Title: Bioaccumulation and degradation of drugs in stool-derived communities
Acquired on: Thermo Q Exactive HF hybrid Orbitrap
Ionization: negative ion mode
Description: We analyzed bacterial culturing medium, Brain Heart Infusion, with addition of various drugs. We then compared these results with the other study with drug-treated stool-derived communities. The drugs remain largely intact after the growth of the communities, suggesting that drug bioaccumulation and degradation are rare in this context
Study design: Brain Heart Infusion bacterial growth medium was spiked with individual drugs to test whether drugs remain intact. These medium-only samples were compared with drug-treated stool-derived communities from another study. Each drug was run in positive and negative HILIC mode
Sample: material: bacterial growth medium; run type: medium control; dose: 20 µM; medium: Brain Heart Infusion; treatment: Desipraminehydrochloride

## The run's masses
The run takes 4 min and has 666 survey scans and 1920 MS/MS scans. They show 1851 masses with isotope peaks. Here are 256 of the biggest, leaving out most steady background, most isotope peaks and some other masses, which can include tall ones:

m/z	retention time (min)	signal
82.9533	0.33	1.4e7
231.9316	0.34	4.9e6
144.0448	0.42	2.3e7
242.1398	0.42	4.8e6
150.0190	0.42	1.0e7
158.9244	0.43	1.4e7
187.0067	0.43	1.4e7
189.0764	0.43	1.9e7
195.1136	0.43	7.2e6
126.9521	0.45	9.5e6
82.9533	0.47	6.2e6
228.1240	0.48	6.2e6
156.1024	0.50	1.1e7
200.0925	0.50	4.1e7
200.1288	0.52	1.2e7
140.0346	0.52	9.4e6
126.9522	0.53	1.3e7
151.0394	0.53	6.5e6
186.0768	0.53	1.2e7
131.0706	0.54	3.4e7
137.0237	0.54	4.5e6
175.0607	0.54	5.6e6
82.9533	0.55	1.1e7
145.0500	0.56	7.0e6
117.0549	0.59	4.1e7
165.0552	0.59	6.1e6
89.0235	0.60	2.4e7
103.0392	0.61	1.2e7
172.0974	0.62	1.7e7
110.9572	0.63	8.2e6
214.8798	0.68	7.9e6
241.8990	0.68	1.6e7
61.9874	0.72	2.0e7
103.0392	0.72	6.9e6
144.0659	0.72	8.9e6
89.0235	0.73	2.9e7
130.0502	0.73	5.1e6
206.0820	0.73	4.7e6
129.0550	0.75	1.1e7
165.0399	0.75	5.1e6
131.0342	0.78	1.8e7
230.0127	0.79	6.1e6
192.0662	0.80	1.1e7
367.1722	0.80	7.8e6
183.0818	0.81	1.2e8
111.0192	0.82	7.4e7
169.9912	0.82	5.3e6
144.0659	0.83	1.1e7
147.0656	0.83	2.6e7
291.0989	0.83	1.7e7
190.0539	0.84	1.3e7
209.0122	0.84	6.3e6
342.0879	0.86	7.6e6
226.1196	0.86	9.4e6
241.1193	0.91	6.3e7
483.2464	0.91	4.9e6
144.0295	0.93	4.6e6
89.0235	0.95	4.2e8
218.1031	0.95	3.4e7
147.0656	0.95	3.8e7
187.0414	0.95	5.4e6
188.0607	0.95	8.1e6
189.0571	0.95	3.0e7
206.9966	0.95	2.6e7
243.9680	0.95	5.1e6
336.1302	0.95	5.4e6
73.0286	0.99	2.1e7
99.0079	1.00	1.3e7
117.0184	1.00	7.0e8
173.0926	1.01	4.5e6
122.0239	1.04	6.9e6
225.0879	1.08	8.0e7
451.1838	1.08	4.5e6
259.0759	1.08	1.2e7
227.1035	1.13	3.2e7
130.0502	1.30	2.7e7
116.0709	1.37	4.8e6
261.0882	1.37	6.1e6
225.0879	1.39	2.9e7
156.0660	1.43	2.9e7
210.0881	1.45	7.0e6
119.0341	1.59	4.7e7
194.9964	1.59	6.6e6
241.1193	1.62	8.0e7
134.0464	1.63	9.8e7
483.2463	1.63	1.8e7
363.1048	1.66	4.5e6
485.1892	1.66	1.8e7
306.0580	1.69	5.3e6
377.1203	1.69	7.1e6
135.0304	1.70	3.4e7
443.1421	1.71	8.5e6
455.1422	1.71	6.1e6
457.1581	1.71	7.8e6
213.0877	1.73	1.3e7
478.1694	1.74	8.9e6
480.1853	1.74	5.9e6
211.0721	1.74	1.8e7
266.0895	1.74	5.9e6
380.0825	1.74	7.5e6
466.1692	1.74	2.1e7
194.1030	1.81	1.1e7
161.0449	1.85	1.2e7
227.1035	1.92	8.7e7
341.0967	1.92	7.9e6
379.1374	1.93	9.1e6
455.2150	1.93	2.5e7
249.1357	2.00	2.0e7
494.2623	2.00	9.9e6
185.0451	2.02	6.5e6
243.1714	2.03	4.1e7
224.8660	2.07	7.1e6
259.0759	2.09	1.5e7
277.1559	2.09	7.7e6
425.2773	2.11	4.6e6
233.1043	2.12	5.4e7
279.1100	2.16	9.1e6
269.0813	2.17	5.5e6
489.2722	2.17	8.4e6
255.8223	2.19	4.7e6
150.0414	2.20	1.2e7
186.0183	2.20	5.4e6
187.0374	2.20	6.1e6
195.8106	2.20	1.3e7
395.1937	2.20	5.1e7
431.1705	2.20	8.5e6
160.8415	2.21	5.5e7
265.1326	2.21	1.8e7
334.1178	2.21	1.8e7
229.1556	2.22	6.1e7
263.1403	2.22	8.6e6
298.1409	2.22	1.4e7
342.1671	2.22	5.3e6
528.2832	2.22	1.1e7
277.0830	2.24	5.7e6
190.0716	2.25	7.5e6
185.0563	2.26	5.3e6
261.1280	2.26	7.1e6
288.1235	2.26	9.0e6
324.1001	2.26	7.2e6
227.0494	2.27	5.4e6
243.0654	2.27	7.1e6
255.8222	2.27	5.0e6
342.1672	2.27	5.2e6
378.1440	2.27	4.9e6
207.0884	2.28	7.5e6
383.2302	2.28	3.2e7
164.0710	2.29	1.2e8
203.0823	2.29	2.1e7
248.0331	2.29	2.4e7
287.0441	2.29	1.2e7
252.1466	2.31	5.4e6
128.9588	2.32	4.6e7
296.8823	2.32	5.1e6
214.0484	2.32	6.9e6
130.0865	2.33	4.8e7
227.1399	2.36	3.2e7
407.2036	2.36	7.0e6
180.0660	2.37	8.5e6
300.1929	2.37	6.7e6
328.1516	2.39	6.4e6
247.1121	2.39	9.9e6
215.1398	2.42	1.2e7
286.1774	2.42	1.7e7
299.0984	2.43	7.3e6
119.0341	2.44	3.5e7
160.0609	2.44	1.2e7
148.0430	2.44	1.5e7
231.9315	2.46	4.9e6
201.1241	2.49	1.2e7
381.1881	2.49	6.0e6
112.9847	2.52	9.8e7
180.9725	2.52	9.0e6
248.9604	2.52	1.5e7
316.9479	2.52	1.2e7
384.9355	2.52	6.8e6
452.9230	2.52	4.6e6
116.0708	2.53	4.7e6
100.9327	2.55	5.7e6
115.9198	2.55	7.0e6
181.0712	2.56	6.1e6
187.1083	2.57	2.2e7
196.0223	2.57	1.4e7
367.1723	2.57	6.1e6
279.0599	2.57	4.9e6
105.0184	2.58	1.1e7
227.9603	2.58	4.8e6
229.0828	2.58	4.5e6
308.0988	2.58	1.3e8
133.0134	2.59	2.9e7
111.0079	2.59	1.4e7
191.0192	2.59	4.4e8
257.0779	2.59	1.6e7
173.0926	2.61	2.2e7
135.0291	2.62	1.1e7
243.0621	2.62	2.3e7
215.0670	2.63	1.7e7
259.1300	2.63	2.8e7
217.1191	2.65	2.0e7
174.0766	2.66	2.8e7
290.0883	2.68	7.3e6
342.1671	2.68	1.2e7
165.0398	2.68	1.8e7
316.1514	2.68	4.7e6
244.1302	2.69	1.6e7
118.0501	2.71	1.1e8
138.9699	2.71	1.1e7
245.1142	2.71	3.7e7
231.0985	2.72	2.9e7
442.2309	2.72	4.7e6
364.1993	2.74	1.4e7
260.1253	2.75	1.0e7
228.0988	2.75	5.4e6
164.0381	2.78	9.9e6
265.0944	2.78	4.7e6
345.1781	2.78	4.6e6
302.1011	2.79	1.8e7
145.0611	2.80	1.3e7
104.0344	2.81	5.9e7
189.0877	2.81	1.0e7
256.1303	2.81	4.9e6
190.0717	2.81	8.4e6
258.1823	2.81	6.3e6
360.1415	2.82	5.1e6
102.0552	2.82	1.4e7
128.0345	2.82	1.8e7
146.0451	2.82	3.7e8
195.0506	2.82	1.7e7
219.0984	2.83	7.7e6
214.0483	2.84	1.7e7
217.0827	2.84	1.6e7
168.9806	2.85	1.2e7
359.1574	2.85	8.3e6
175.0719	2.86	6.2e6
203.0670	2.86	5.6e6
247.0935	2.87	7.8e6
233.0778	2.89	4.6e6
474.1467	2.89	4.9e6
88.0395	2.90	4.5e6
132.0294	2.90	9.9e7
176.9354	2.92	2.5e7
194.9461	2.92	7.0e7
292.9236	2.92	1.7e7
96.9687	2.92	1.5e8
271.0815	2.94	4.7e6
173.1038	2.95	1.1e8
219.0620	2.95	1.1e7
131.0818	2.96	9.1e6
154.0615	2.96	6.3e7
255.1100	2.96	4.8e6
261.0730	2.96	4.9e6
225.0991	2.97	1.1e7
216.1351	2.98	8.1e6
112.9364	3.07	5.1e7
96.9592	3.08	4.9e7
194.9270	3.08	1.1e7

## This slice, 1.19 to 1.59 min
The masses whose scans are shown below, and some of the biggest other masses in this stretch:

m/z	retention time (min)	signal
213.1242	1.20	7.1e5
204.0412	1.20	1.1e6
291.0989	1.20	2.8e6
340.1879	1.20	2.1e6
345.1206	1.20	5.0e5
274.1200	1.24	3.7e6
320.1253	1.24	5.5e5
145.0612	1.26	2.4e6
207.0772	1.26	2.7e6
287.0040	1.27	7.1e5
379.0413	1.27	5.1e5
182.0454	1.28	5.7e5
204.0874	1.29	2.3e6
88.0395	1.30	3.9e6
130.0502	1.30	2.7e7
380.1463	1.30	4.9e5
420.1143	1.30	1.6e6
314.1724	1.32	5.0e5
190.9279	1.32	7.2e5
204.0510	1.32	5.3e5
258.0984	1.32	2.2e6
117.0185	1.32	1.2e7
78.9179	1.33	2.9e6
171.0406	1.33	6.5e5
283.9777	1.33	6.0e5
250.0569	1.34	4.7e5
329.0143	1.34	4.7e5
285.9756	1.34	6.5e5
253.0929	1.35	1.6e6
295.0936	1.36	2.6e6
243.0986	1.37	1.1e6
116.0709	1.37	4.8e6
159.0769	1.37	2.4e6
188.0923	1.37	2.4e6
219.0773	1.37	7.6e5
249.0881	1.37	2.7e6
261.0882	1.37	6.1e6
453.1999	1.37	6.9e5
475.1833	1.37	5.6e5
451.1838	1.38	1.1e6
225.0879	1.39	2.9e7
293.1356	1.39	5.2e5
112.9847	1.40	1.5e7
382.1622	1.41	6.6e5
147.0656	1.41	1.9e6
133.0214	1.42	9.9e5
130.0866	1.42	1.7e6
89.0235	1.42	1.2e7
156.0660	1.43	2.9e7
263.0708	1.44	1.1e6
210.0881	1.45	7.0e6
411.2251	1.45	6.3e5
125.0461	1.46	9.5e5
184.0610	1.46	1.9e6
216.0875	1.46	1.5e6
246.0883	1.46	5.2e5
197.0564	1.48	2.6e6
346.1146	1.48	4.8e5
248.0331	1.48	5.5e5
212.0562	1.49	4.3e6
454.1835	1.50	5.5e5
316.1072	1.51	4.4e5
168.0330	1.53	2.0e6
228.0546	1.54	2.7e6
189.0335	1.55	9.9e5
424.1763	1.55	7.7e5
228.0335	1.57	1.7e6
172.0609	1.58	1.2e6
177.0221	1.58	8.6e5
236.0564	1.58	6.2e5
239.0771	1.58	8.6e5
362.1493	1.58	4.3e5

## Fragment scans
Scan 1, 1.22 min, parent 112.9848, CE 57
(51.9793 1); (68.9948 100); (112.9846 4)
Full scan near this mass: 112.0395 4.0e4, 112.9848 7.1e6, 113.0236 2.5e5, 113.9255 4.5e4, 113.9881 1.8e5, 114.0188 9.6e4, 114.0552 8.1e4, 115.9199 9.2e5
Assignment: Likely Trifluoroacetic acid, O=C(O)C(F)(F)F (C2HF3O2, [M-H]-). A better scan would help confirm this.
Candidates for C2HF3O2 [M-H]-, with the chance of each:
- Trifluoroacetic acid, O=C(O)C(F)(F)F (78%)
- something else (22%)
Peaks:
- 112.9846 C2F3O2- (precursor)
- 68.9948 CF3- (loss of CO2)

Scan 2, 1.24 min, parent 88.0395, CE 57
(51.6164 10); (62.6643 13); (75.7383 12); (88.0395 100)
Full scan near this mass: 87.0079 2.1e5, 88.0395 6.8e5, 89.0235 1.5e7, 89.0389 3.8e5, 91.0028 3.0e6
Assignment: Best ion formula, uncertain: C3H6NO2-. May be an in-source fragment.

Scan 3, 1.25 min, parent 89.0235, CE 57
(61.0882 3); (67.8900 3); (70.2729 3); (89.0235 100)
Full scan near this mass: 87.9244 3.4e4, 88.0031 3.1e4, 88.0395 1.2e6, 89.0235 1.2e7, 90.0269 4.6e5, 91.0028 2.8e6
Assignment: Composition C3H5O3-; not identified further. A better scan would help confirm this.

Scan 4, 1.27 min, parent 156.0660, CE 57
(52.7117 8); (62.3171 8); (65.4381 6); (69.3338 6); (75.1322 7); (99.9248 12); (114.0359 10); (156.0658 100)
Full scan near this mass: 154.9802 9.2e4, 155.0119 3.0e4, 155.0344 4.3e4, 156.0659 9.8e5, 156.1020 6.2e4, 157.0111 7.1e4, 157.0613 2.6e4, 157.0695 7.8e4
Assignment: Best ion formula, uncertain: C7H10NO3-. A better scan would help confirm this.

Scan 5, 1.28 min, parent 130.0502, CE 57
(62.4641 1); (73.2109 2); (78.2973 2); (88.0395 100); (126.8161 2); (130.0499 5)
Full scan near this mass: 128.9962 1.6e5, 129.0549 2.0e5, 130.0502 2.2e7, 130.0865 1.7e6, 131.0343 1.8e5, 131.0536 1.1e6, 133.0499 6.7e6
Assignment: Composition C5H8NO3-; not identified further. A better scan would help confirm this.
Candidates for C5H9NO3 [M-H]-, with the chance of each:
- N-acetylalanine, CC(=O)NC(C)C(=O)O (19%)
- something else (81%)
Peaks:
- 130.0499 C5H8NO3- (precursor)
- 88.0395 C3H6NO2- (loss of C2H2O)

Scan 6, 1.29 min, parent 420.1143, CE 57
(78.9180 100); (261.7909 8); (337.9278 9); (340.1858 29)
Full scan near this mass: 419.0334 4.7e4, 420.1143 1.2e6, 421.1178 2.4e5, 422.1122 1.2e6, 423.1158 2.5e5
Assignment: Best ion formula, uncertain: C17H23BrN7O-. A better scan would help confirm this.
Peaks:
- 340.1858 C17H22N7O- (loss of HBr)
- 78.9180 Br-

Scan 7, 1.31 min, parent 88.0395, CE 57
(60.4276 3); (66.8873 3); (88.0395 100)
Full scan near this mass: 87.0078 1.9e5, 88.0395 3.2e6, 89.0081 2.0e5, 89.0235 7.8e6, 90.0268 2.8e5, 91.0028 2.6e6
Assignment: Elutes with scan 5, whose fragments include this mass, so it may be a piece broken off in the ion source. Without that clue: Best ion formula, uncertain: C3H6NO2-. May be an in-source fragment.

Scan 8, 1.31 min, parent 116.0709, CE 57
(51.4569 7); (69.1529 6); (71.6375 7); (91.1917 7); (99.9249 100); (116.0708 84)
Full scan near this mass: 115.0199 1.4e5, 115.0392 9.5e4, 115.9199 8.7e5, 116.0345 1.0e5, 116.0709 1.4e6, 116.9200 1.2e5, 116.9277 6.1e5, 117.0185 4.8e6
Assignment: Composition C5H10NO2-; not identified further. A better scan would help confirm this.

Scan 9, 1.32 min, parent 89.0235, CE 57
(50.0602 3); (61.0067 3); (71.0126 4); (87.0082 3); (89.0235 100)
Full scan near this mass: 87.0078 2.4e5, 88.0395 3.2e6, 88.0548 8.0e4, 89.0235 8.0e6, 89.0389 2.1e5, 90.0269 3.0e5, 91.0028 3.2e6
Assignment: Best ion formula, uncertain: C3H5O3-. May be an in-source fragment.

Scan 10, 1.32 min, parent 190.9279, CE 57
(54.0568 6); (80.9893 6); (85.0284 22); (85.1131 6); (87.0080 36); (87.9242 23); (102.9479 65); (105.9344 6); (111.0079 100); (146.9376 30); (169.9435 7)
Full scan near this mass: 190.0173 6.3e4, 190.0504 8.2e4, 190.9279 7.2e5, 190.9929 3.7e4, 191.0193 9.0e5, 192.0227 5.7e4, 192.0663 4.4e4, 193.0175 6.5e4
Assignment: Likely inorganic or metal-containing ion. The spectrum may be mixed.

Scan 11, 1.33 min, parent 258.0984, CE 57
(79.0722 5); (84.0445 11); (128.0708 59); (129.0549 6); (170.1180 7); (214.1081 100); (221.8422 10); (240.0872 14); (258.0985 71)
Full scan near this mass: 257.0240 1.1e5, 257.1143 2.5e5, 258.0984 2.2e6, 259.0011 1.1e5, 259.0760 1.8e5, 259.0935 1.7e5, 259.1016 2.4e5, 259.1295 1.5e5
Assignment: Best ion formula, uncertain: C11H16NO6-.
Candidates for C11H17NO6 [M-H]-, with the chance of each:
- 2-(oxane-2-carbonylamino)pentanedioic acid, O=C(O)CCC(NC(=O)C1CCCCO1)C(=O)O (5%)
- O=C(O)CCC(C(=O)O)N1CCCCC1C(=O)O (in silico) (4%)
- 2-[(2-methyloxolane-2-carbonyl)amino]pentanedioic acid, CC1(C(=O)NC(CCC(=O)O)C(=O)O)CCCO1 (4%)
- something else (87%)
Peaks:
- 258.0985 C11H16NO6- (precursor)
- 240.0872 C11H14NO5- (loss of H2O)
- 214.1081 C10H16NO4- (loss of CO2)
- 170.1180 C9H16NO2- (loss of C2O4)
- 129.0549 C6H9O3-
- 128.0708 C6H10NO2-
- 84.0445 C4H6NO-

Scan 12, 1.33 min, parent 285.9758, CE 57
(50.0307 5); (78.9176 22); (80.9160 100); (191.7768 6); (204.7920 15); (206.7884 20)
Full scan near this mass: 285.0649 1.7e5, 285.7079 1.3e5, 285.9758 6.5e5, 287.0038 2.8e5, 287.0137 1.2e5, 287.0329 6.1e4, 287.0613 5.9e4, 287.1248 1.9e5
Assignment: Likely inorganic or metal-containing ion.

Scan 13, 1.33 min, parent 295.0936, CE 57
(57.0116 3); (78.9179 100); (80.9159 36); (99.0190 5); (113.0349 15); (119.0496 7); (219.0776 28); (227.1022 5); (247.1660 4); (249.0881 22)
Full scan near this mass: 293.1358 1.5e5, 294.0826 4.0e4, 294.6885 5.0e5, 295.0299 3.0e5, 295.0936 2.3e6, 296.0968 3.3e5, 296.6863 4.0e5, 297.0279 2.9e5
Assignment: Best ion formula, uncertain: C13H15N2O6-.

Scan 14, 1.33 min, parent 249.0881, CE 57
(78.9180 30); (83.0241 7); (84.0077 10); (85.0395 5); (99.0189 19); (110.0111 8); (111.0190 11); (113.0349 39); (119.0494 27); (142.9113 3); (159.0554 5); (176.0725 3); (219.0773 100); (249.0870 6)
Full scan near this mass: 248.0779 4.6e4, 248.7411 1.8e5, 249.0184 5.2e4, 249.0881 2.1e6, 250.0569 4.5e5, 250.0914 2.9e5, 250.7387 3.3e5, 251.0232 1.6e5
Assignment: Elutes with scan 13, whose fragments include this mass, so it may be a piece formed before the scan. From this scan alone: [M-H]- of C12H14N2O4; probably Cyclo-(D-seryl-tyrosyl), O=C1NC(Cc2ccc(O)cc2)C(=O)NC1CO or a near isomer. Class: Carboxylic acids and derivatives.
Peaks:
- 249.0870 C12H13N2O4- (precursor)
- 219.0773 C11H11N2O3- (loss of CH2O)
- 159.0554 C9H7N2O- (loss of C3H6O3)
- 119.0494 C8H7O-
- 113.0349 C4H5N2O2-
- 111.0190 C4H3N2O2-
- 99.0189 C3H3N2O2-
- 85.0395 C3H5N2O-
- 84.0077 C3H2NO2-
- 83.0241 C3H3N2O-

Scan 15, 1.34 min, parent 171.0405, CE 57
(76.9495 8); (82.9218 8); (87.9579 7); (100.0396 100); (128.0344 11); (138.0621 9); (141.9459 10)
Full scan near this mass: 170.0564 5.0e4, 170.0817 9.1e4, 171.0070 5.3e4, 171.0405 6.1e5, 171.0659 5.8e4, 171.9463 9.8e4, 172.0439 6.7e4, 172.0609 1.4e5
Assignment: C6H7N2O4-; most likely C6H8N2O4 as [M-H]-. No structure assigned.
Candidates for C6H8N2O4 [M-H]-, with the chance of each:
- hydantoin-5-propionic acid, O=C(O)CCC1NC(=O)NC1=O (33%)
- [methyl-[(Z)-4-oxobut-2-enoyl]amino] carbamate, CN(OC(N)=O)C(=O)C=CC=O (4%)
- 5-ethyl-5-hydroxy-2,4-dioxoimidazolidine-1-carbaldehyde, CCC1(O)C(=O)NC(=O)N1C=O (4%)
- something else (59%)
Peaks:
- 128.0344 C5H6NO3- (loss of HNCO)
- 100.0396 C4H6NO2- (loss of C2HNO2)

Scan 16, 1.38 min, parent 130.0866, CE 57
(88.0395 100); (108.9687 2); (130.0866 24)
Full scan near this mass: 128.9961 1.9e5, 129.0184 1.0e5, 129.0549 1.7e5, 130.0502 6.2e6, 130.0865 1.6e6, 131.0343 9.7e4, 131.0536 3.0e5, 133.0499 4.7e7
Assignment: C6H12NO2-; most likely C6H13NO2 as [M-H]-. No structure assigned. A better scan would help confirm this. The spectrum may be mixed.
Peaks:
- 130.0866 C6H12NO2- (precursor)
- 88.0395 C3H6NO2- (loss of C3H6)

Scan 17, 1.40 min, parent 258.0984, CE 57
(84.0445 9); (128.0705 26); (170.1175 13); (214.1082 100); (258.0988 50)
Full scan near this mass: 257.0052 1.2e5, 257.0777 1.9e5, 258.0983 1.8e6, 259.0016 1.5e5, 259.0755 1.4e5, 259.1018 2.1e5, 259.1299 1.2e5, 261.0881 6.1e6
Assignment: Best ion formula, uncertain: C11H16NO6-.
Candidates for C11H17NO6 [M-H]-, with the chance of each:
- 2-(oxane-2-carbonylamino)pentanedioic acid, O=C(O)CCC(NC(=O)C1CCCCO1)C(=O)O (5%)
- O=C(O)CCC(C(=O)O)N1CCCCC1C(=O)O (in silico) (4%)
- 2-[(2-methyloxolane-2-carbonyl)amino]pentanedioic acid, CC1(C(=O)NC(CCC(=O)O)C(=O)O)CCCO1 (4%)
- something else (87%)
Peaks:
- 258.0988 C11H16NO6- (precursor)
- 214.1082 C10H16NO4- (loss of CO2)
- 170.1175 C9H16NO2- (loss of C2O4)
- 128.0705 C6H10NO2-
- 84.0445 C4H6NO-

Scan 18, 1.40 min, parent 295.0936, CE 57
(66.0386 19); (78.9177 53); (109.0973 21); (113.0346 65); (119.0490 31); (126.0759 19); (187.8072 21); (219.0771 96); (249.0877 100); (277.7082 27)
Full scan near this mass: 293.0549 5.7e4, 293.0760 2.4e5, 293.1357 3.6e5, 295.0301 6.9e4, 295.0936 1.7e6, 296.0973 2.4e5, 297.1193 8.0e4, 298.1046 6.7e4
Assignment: Appears at about the same time as scan 14, and together they fit one molecule, C12H14N2O4, as [M-H]- there and [M+HCOO]- here. So this ion is probably C13H15N2O6-.
Peaks:
- 249.0877 C12H13N2O4- (loss of CH2O2)
- 219.0771 C11H11N2O3- (loss of C2H4O3)
- 119.0490 C8H7O-
- 113.0346 C4H5N2O2-

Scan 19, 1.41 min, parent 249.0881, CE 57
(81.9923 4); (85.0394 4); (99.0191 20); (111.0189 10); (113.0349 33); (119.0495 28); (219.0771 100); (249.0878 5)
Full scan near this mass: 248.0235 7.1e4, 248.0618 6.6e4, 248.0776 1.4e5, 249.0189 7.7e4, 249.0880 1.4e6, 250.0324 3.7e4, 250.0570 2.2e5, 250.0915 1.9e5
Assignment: Appears at about the same time as scan 13, which has this ion among its fragments, so it may be a piece broken off in the ion source. From this scan alone: [M-H]- of C12H14N2O4; probably Cyclo-(D-seryl-tyrosyl), O=C1NC(Cc2ccc(O)cc2)C(=O)NC1CO or a near isomer. Class: Carboxylic acids and derivatives.
Peaks:
- 249.0878 C12H13N2O4- (precursor)
- 219.0771 C11H11N2O3- (loss of CH2O)
- 119.0495 C8H7O-
- 113.0349 C4H5N2O2-
- 111.0189 C4H3N2O2-
- 99.0191 C3H3N2O2-
- 85.0394 C3H5N2O-

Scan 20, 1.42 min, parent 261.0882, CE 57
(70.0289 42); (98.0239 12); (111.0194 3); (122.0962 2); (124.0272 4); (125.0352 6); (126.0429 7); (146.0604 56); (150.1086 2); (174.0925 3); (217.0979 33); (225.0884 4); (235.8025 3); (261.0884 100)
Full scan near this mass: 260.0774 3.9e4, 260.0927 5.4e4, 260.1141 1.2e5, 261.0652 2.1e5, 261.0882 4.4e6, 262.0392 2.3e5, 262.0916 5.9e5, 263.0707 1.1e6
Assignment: Tentatively O=C(O)CC1NC(=O)C(Cc2ccccc2)NC1=O or a related isomer (C13H14N2O4, [M-H]-). Class: Carboxylic acids and derivatives.
Peaks:
- 261.0884 C13H13N2O4- (precursor)
- 217.0979 C12H13N2O2- (loss of CO2)
- 174.0925 C11H12NO- (loss of C2HNO3)
- 146.0604 C9H8NO-
- 125.0352 C5H5N2O2-
- 111.0194 C4H3N2O2-
- 98.0239 C4H4NO2-
- 70.0289 C3H4NO-

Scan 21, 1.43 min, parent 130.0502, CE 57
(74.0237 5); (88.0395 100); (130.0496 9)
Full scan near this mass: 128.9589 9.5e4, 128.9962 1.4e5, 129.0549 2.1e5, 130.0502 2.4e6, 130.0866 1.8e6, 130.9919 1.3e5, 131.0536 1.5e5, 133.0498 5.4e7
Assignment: Composition C5H8NO3-; not identified further. A better scan would help confirm this.
Candidates for C5H9NO3 [M-H]-, with the chance of each:
- N-acetylalanine, CC(=O)NC(C)C(=O)O (27%)
- N-Acetyl-beta-alanine, CC(=O)NCCC(=O)O (5%)
- something else (68%)
Peaks:
- 130.0496 C5H8NO3- (precursor)
- 88.0395 C3H6NO2- (loss of C2H2O)
- 74.0237 C2H4NO2- (loss of C3H4O)

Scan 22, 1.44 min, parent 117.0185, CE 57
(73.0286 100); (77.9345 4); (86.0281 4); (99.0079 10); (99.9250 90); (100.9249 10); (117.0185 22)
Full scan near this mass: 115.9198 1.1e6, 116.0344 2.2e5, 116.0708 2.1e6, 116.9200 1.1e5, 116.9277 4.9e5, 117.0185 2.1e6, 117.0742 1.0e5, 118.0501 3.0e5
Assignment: Likely Succinic acid, O=C(O)CCC(=O)O (C4H6O4, [M-H]-).
Candidates for C4H6O4 [M-H]-, with the chance of each:
- Succinic acid, O=C(O)CCC(=O)O (75%)
- something else (25%)
Peaks:
- 117.0185 C4H5O4- (precursor)
- 99.0079 C4H3O3- (loss of H2O)
- 73.0286 C3H5O2- (loss of CO2)

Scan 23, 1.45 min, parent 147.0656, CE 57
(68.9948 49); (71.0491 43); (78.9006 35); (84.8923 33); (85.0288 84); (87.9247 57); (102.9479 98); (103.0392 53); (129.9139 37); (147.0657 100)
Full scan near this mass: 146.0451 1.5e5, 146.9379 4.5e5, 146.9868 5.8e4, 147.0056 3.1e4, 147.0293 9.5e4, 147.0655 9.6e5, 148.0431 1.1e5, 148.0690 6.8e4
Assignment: Best ion formula, uncertain: C6H11O4-.

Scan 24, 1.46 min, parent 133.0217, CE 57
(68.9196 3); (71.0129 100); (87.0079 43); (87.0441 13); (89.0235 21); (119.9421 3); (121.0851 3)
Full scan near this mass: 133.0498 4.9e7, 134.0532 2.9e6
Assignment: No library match. No confident formula. The spectrum may be mixed.

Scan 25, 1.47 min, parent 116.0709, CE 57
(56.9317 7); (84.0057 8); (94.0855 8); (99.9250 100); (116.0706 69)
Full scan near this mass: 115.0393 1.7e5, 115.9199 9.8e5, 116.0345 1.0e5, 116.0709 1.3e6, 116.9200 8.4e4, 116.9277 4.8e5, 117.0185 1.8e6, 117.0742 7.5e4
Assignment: Best ion formula, uncertain: C5H10NO2-.

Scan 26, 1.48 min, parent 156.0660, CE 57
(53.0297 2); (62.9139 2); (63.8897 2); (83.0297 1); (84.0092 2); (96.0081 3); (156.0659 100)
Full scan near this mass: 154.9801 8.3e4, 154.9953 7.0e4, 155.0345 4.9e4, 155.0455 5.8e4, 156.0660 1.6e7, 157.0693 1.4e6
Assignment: Composition C7H10NO3-; not identified further. A better scan would help confirm this.

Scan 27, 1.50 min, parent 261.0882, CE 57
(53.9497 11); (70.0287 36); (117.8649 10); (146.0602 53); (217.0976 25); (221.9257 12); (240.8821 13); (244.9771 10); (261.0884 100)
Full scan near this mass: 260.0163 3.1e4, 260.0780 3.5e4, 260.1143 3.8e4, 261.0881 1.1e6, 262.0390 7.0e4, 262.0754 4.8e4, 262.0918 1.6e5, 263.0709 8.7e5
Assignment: Best ion formula, uncertain: C13H13N2O4-.
Candidates for C13H14N2O4 [M-H]-, with the chance of each:
- O=C(O)CC1NC(=O)C(Cc2ccccc2)NC1=O (25%)
- NC(=O)C(Cc1ccccc1)NC(=O)C=CC(=O)O (in silico) (3%)
- something else (72%)
Peaks:
- 261.0884 C13H13N2O4- (precursor)
- 217.0976 C12H13N2O2- (loss of CO2)
- 146.0602 C9H8NO-
- 70.0287 C3H4NO-

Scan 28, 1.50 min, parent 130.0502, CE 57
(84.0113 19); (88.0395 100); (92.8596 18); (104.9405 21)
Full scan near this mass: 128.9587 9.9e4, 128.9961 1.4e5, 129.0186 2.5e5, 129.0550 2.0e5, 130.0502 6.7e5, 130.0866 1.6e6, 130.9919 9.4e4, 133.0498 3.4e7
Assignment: C5H8NO3-; most likely C5H9NO3 as [M-H]-. No structure assigned. The spectrum may be mixed.
Candidates for C5H9NO3 [M-H]-, with the chance of each:
- N-acetylalanine, CC(=O)NC(C)C(=O)O (48%)
- 2-(1-hydroxyethenylamino)propanoic acid, C=C(O)NC(C)C(=O)O (17%)
- N-Acetyl-beta-alanine, CC(=O)NCCC(=O)O (10%)
- something else (25%)
Peaks:
- 88.0395 C3H6NO2- (loss of C2H2O)

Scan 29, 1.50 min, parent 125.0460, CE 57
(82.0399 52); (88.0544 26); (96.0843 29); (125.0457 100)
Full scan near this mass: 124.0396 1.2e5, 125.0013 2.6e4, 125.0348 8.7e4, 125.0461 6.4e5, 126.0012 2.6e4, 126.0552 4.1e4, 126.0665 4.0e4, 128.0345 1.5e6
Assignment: Best ion formula, uncertain: C4H5N4O-.

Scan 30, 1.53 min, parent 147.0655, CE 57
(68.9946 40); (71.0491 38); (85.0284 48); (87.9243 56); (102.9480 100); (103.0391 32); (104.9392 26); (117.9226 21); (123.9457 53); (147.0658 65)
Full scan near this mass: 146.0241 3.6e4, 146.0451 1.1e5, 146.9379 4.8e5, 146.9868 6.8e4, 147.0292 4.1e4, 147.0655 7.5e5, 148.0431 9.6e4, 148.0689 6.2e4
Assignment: Composition C6H11O4-; not identified further. A better scan would help confirm this. Some main peaks are unassigned, so the spectrum may be mixed.

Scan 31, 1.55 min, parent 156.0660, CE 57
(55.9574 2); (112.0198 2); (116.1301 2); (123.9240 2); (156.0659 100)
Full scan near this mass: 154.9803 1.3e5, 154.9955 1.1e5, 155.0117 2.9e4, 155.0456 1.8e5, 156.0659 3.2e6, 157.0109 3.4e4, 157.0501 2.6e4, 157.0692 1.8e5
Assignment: Best ion formula, uncertain: C7H10NO3-. A better scan would help confirm this.

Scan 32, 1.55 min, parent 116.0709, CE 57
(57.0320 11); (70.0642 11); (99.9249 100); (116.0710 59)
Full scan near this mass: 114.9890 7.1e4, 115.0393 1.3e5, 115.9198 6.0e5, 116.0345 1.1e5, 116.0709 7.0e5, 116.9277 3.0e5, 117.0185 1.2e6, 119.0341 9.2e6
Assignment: Best ion formula, uncertain: C5H10NO2-. The spectrum may be mixed.

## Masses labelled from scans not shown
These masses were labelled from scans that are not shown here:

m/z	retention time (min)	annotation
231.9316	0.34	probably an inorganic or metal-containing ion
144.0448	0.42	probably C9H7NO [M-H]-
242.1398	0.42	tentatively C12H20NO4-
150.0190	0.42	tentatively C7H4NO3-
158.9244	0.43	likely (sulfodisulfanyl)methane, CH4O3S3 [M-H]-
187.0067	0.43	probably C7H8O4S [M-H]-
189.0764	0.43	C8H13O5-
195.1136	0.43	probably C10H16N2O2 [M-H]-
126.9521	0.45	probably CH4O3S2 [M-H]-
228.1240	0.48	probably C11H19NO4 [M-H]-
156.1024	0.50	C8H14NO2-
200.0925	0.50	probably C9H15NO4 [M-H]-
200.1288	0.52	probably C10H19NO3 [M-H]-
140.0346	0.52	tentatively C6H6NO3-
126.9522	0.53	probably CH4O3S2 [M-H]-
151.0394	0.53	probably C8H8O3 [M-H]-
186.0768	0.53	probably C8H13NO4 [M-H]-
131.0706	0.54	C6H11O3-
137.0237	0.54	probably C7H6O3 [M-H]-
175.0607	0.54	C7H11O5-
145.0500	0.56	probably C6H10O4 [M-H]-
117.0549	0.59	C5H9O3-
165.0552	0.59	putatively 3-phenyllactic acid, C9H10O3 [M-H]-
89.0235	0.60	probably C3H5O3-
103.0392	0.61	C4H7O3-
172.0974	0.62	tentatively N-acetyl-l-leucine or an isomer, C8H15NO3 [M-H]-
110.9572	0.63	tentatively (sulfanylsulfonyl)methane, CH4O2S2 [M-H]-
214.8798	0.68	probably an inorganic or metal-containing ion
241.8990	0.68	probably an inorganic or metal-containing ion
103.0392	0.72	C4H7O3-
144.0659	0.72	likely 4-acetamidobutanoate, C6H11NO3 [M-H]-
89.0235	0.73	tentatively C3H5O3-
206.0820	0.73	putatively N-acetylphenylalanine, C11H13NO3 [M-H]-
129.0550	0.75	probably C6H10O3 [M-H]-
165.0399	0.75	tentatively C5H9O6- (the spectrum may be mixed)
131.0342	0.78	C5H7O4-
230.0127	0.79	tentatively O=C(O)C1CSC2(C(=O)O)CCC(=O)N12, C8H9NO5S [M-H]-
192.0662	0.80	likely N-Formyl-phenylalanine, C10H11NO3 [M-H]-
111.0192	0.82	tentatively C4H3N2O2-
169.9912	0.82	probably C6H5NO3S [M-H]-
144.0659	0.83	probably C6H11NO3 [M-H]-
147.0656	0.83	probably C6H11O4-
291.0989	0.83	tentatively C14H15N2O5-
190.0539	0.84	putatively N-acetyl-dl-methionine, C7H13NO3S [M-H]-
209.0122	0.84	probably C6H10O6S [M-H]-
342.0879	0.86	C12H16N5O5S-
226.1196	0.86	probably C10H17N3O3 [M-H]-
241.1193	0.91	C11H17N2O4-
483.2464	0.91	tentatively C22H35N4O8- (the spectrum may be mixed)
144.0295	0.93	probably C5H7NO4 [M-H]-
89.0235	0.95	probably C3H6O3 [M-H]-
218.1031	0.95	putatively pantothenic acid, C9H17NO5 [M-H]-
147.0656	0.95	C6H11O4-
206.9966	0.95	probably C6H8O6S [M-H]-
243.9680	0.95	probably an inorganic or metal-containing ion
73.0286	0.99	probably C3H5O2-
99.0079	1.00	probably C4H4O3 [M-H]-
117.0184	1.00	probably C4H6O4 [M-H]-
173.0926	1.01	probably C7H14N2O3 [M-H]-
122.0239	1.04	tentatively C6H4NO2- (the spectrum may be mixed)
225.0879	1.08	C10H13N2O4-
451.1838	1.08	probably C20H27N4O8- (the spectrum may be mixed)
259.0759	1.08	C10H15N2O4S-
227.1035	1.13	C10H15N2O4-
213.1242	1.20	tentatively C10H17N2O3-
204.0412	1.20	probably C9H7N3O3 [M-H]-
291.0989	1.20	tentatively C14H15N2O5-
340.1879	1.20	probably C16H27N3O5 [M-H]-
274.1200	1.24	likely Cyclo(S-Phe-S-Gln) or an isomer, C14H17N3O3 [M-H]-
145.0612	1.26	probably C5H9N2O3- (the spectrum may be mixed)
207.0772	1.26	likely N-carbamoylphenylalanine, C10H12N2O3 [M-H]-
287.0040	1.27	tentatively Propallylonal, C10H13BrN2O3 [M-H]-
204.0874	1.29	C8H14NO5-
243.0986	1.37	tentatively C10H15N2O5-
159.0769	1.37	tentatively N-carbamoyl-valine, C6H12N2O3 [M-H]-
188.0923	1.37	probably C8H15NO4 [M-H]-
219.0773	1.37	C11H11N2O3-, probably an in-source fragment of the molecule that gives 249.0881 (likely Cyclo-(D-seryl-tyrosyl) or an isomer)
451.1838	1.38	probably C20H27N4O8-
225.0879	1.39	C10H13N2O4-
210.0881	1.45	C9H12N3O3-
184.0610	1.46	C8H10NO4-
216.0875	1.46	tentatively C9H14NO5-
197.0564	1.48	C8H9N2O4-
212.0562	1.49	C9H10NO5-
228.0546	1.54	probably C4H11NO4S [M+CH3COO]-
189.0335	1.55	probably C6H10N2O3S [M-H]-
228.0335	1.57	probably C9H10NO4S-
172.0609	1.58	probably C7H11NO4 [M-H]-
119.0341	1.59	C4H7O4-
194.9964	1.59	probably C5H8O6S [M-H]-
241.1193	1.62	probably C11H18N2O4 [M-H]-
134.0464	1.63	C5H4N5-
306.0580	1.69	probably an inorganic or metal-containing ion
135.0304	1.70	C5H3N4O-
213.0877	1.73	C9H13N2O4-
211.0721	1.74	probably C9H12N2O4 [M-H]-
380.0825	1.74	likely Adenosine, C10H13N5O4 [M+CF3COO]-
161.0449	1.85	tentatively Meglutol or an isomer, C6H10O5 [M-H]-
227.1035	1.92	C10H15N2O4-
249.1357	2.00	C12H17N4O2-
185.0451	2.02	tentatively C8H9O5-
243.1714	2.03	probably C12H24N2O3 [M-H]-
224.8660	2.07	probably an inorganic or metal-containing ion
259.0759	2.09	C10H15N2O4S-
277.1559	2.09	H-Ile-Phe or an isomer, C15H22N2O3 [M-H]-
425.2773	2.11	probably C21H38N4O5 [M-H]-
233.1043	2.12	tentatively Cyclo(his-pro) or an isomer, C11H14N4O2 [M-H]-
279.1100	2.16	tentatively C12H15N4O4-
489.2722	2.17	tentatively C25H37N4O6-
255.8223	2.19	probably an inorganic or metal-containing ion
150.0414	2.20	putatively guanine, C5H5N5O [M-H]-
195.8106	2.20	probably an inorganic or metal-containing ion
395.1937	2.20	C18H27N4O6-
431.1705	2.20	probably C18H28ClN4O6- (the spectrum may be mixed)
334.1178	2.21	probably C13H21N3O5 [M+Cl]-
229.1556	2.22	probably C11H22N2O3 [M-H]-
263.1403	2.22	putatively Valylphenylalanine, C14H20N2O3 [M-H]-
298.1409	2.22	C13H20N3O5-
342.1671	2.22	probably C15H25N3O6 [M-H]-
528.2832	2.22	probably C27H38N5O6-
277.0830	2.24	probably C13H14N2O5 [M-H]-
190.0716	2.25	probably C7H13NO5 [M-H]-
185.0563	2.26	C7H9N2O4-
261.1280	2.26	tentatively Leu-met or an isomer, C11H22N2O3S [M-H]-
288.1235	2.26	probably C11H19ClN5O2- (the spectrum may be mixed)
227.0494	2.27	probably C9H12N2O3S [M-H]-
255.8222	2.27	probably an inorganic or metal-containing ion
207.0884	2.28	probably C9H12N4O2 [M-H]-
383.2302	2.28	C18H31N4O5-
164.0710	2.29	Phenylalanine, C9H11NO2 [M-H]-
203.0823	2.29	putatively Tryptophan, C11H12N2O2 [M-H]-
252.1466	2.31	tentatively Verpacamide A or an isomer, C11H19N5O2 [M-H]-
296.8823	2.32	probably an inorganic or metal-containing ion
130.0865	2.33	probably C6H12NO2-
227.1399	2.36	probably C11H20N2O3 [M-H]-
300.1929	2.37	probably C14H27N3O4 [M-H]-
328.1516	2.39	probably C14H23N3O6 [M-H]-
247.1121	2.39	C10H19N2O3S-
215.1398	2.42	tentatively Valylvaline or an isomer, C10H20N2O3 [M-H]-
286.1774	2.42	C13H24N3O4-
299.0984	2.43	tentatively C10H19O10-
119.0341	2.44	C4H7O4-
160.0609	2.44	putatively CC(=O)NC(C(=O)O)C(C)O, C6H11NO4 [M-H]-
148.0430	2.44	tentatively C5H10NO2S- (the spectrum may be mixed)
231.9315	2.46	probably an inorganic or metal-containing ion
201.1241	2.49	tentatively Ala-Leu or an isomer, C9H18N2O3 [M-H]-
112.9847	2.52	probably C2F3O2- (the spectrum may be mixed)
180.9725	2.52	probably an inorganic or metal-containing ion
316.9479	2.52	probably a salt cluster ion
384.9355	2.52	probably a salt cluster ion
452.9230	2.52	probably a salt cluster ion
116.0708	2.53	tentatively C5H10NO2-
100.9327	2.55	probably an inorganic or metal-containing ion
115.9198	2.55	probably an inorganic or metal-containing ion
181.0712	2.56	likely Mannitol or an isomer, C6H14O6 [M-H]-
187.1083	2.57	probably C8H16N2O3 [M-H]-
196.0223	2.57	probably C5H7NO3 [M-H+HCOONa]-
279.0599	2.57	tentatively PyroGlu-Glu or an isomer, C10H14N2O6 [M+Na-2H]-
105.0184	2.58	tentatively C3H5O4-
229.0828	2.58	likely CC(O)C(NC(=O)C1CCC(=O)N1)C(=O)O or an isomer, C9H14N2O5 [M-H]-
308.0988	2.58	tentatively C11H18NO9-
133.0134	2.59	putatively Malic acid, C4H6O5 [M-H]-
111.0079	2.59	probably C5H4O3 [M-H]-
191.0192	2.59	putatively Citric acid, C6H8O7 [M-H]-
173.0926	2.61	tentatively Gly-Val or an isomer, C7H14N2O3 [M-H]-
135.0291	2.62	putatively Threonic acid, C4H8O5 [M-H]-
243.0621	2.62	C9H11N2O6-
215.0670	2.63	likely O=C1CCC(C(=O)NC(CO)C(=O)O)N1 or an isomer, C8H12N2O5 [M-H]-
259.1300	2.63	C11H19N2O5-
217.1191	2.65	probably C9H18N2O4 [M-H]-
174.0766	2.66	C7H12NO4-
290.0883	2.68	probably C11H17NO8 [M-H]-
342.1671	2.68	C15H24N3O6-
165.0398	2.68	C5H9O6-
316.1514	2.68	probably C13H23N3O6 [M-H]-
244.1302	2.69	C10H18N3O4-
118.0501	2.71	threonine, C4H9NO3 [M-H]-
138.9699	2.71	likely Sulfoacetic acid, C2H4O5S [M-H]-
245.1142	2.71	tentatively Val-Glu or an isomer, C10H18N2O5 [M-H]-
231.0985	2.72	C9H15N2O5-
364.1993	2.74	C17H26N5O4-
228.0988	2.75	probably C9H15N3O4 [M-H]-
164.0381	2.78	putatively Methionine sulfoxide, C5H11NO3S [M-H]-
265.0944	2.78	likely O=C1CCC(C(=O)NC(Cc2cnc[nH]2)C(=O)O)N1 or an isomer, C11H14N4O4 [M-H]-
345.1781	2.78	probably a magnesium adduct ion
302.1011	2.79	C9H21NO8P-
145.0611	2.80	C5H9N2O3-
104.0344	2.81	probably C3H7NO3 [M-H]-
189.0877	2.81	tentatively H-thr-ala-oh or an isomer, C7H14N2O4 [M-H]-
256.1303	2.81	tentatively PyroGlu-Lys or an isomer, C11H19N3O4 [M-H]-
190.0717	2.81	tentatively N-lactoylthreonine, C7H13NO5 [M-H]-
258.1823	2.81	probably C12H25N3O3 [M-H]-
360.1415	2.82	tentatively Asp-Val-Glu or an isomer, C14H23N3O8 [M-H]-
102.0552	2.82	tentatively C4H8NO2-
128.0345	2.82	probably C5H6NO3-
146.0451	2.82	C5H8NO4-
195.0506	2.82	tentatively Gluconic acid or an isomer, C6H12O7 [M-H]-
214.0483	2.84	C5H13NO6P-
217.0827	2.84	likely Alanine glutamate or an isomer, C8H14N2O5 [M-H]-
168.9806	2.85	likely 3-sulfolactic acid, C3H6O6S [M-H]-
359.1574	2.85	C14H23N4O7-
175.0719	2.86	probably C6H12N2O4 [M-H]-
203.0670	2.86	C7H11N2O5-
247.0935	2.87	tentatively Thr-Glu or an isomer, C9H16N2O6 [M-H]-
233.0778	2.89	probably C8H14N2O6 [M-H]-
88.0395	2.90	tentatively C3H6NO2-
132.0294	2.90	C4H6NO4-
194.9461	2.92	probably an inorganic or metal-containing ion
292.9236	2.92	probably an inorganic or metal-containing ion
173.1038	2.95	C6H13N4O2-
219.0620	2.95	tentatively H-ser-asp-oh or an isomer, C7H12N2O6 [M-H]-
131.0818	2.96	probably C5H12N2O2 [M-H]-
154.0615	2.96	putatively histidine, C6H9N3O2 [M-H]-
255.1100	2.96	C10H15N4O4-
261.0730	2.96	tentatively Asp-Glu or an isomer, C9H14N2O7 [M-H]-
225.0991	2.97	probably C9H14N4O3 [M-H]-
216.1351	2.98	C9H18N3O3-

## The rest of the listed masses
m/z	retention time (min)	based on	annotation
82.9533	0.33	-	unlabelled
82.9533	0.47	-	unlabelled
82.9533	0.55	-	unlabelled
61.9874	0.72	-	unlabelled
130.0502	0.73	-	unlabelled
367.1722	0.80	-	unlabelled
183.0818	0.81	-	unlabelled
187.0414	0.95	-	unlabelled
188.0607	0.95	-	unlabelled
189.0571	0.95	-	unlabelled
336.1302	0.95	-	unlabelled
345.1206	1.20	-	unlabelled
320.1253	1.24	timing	probably [M+HCOO]- of the molecule that gives 274.1200 (likely Cyclo(S-Phe-S-Gln) or an isomer)
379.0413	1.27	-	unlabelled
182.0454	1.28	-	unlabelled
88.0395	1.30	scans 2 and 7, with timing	C3H6NO2-, probably an in-source fragment of the molecule that gives 130.0502 (C5H9NO3)
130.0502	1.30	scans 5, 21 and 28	probably C5H9NO3 [M-H]- (the spectrum may be mixed)
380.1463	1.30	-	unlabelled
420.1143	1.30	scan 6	tentatively C17H23BrN7O-
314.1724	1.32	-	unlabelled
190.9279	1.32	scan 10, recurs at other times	probably an inorganic or metal-containing ion (perhaps background, or a peak's tail)
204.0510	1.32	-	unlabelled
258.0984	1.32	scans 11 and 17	tentatively C11H16NO6-
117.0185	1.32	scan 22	likely Succinic acid, C4H6O4 [M-H]-
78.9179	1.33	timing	probably an in-source fragment of the molecule that gives 420.1143 (tentatively C17H23BrN7O-)
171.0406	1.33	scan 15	probably C6H8N2O4 [M-H]-
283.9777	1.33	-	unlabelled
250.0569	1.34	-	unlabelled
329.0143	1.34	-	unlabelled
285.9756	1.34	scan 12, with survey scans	probably an isotope peak of 283.9777
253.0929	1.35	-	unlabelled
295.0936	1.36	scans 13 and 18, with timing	probably [M+HCOO]- of the molecule that gives 249.0881 (likely Cyclo-(D-seryl-tyrosyl) or an isomer)
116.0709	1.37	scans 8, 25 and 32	probably C5H10NO2-
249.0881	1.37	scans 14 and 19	likely Cyclo-(D-seryl-tyrosyl) or an isomer, C12H14N2O4 [M-H]-
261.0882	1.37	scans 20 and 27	tentatively O=C(O)CC1NC(=O)C(Cc2ccccc2)NC1=O or an isomer, C13H14N2O4 [M-H]-
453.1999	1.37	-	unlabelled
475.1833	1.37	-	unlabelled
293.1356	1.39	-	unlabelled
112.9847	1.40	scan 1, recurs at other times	likely Trifluoroacetic acid, C2HF3O2 [M-H]-, usually a lab contaminant (perhaps background, or a peak's tail)
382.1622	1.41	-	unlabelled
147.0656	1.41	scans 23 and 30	tentatively C6H11O4-
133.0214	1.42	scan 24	unlabelled
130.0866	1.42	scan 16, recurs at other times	probably C6H13NO2 [M-H]- (the spectrum may be mixed) (perhaps background, or a peak's tail)
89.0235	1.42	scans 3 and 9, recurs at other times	probably C3H5O3- (perhaps background, or a peak's tail)
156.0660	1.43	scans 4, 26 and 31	tentatively C7H10NO3-
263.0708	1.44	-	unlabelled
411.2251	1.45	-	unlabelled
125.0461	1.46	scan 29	tentatively C4H5N4O-
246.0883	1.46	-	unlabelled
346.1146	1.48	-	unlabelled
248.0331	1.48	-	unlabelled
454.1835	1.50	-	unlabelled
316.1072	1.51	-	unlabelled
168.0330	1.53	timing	probably [M-H]- of the molecule that gives 228.0546 (C4H11NO4S)
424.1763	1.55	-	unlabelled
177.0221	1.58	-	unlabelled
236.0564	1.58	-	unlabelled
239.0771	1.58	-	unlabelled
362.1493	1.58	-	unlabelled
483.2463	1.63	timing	probably [2M-H]- of the molecule that gives 241.1193 (C11H18N2O4)
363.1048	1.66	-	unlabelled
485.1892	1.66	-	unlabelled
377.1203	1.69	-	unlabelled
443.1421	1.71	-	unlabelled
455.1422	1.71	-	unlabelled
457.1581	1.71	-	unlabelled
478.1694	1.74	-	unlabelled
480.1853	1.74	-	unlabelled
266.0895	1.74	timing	probably [M-H]- of the molecule that gives 380.0825 (likely Adenosine)
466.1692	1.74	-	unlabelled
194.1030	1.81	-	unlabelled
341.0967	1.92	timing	probably [M+CF3COO]- of the molecule that gives 227.1035 (C10H16N2O4)
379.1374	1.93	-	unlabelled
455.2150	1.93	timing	probably [2M-H]- of the molecule that gives 227.1035 (C10H16N2O4)
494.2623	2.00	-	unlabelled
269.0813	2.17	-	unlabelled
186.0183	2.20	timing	probably [M+Cl]- of the molecule that gives 150.0414 (putatively guanine)
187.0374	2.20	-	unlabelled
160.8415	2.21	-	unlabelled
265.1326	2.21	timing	probably [M+Cl]- of the molecule that gives 229.1556 (C11H22N2O3)
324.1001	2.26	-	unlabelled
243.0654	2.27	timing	probably [M+Cl]- of the molecule that gives 207.0884 (C9H12N4O2)
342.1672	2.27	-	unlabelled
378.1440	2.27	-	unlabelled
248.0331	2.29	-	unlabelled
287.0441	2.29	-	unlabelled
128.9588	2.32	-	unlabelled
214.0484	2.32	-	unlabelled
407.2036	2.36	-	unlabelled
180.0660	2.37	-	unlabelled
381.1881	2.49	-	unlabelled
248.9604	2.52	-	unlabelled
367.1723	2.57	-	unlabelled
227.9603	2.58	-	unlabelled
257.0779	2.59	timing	probably [M-H]- of the molecule that gives 279.0599 (tentatively PyroGlu-Glu or an isomer)
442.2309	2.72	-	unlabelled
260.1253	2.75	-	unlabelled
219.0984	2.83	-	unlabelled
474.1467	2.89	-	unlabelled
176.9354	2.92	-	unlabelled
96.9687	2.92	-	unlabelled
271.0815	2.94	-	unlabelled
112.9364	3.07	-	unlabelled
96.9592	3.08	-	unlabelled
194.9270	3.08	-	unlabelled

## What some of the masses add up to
- At 1.24 min, 2 masses probably come from one molecule, likely Cyclo(S-Phe-S-Gln) or an isomer (C14H17N3O3): 274.1200 [M-H]- and 320.1253 [M+HCOO]-.
- At 1.30 min, 2 masses probably come from one molecule, C5H9NO3: 130.0502 [M-H]- and 88.0395 fragment.
- At 1.37 min, 3 masses probably come from one molecule, likely Cyclo-(D-seryl-tyrosyl) or an isomer (C12H14N2O4): 249.0881 [M-H]-, 295.0936 [M+HCOO]- and 219.0773 fragment.
- At 1.54 min, 2 masses probably come from one molecule, C4H11NO4S: 228.0546 [M+CH3COO]- and 168.0330 [M-H]-.
- At 1.62 min, 2 masses probably come from one molecule, C11H18N2O4: 241.1193 [M-H]- and 483.2463 [2M-H]-.
- At 1.74 min, 2 masses probably come from one molecule, likely Adenosine (C10H13N5O4): 380.0825 [M+CF3COO]- and 266.0895 [M-H]-.
- At 1.92 min, 3 masses probably come from one molecule, C10H16N2O4: 227.1035 [M-H]-, 341.0967 [M+CF3COO]- and 455.2150 [2M-H]-.
- At 2.20 min, 2 masses probably come from one molecule, putatively guanine (C5H5N5O): 150.0414 [M-H]- and 186.0183 [M+Cl]-.
- At 2.22 min, 2 masses probably come from one molecule, C11H22N2O3: 229.1556 [M-H]- and 265.1326 [M+Cl]-.
- At 2.28 min, 2 masses probably come from one molecule, C9H12N4O2: 207.0884 [M-H]- and 243.0654 [M+Cl]-.
- At 2.57 min, 2 masses probably come from one molecule, tentatively PyroGlu-Glu or an isomer (C10H14N2O6): 279.0599 [M+Na-2H]- and 257.0779 [M-H]-.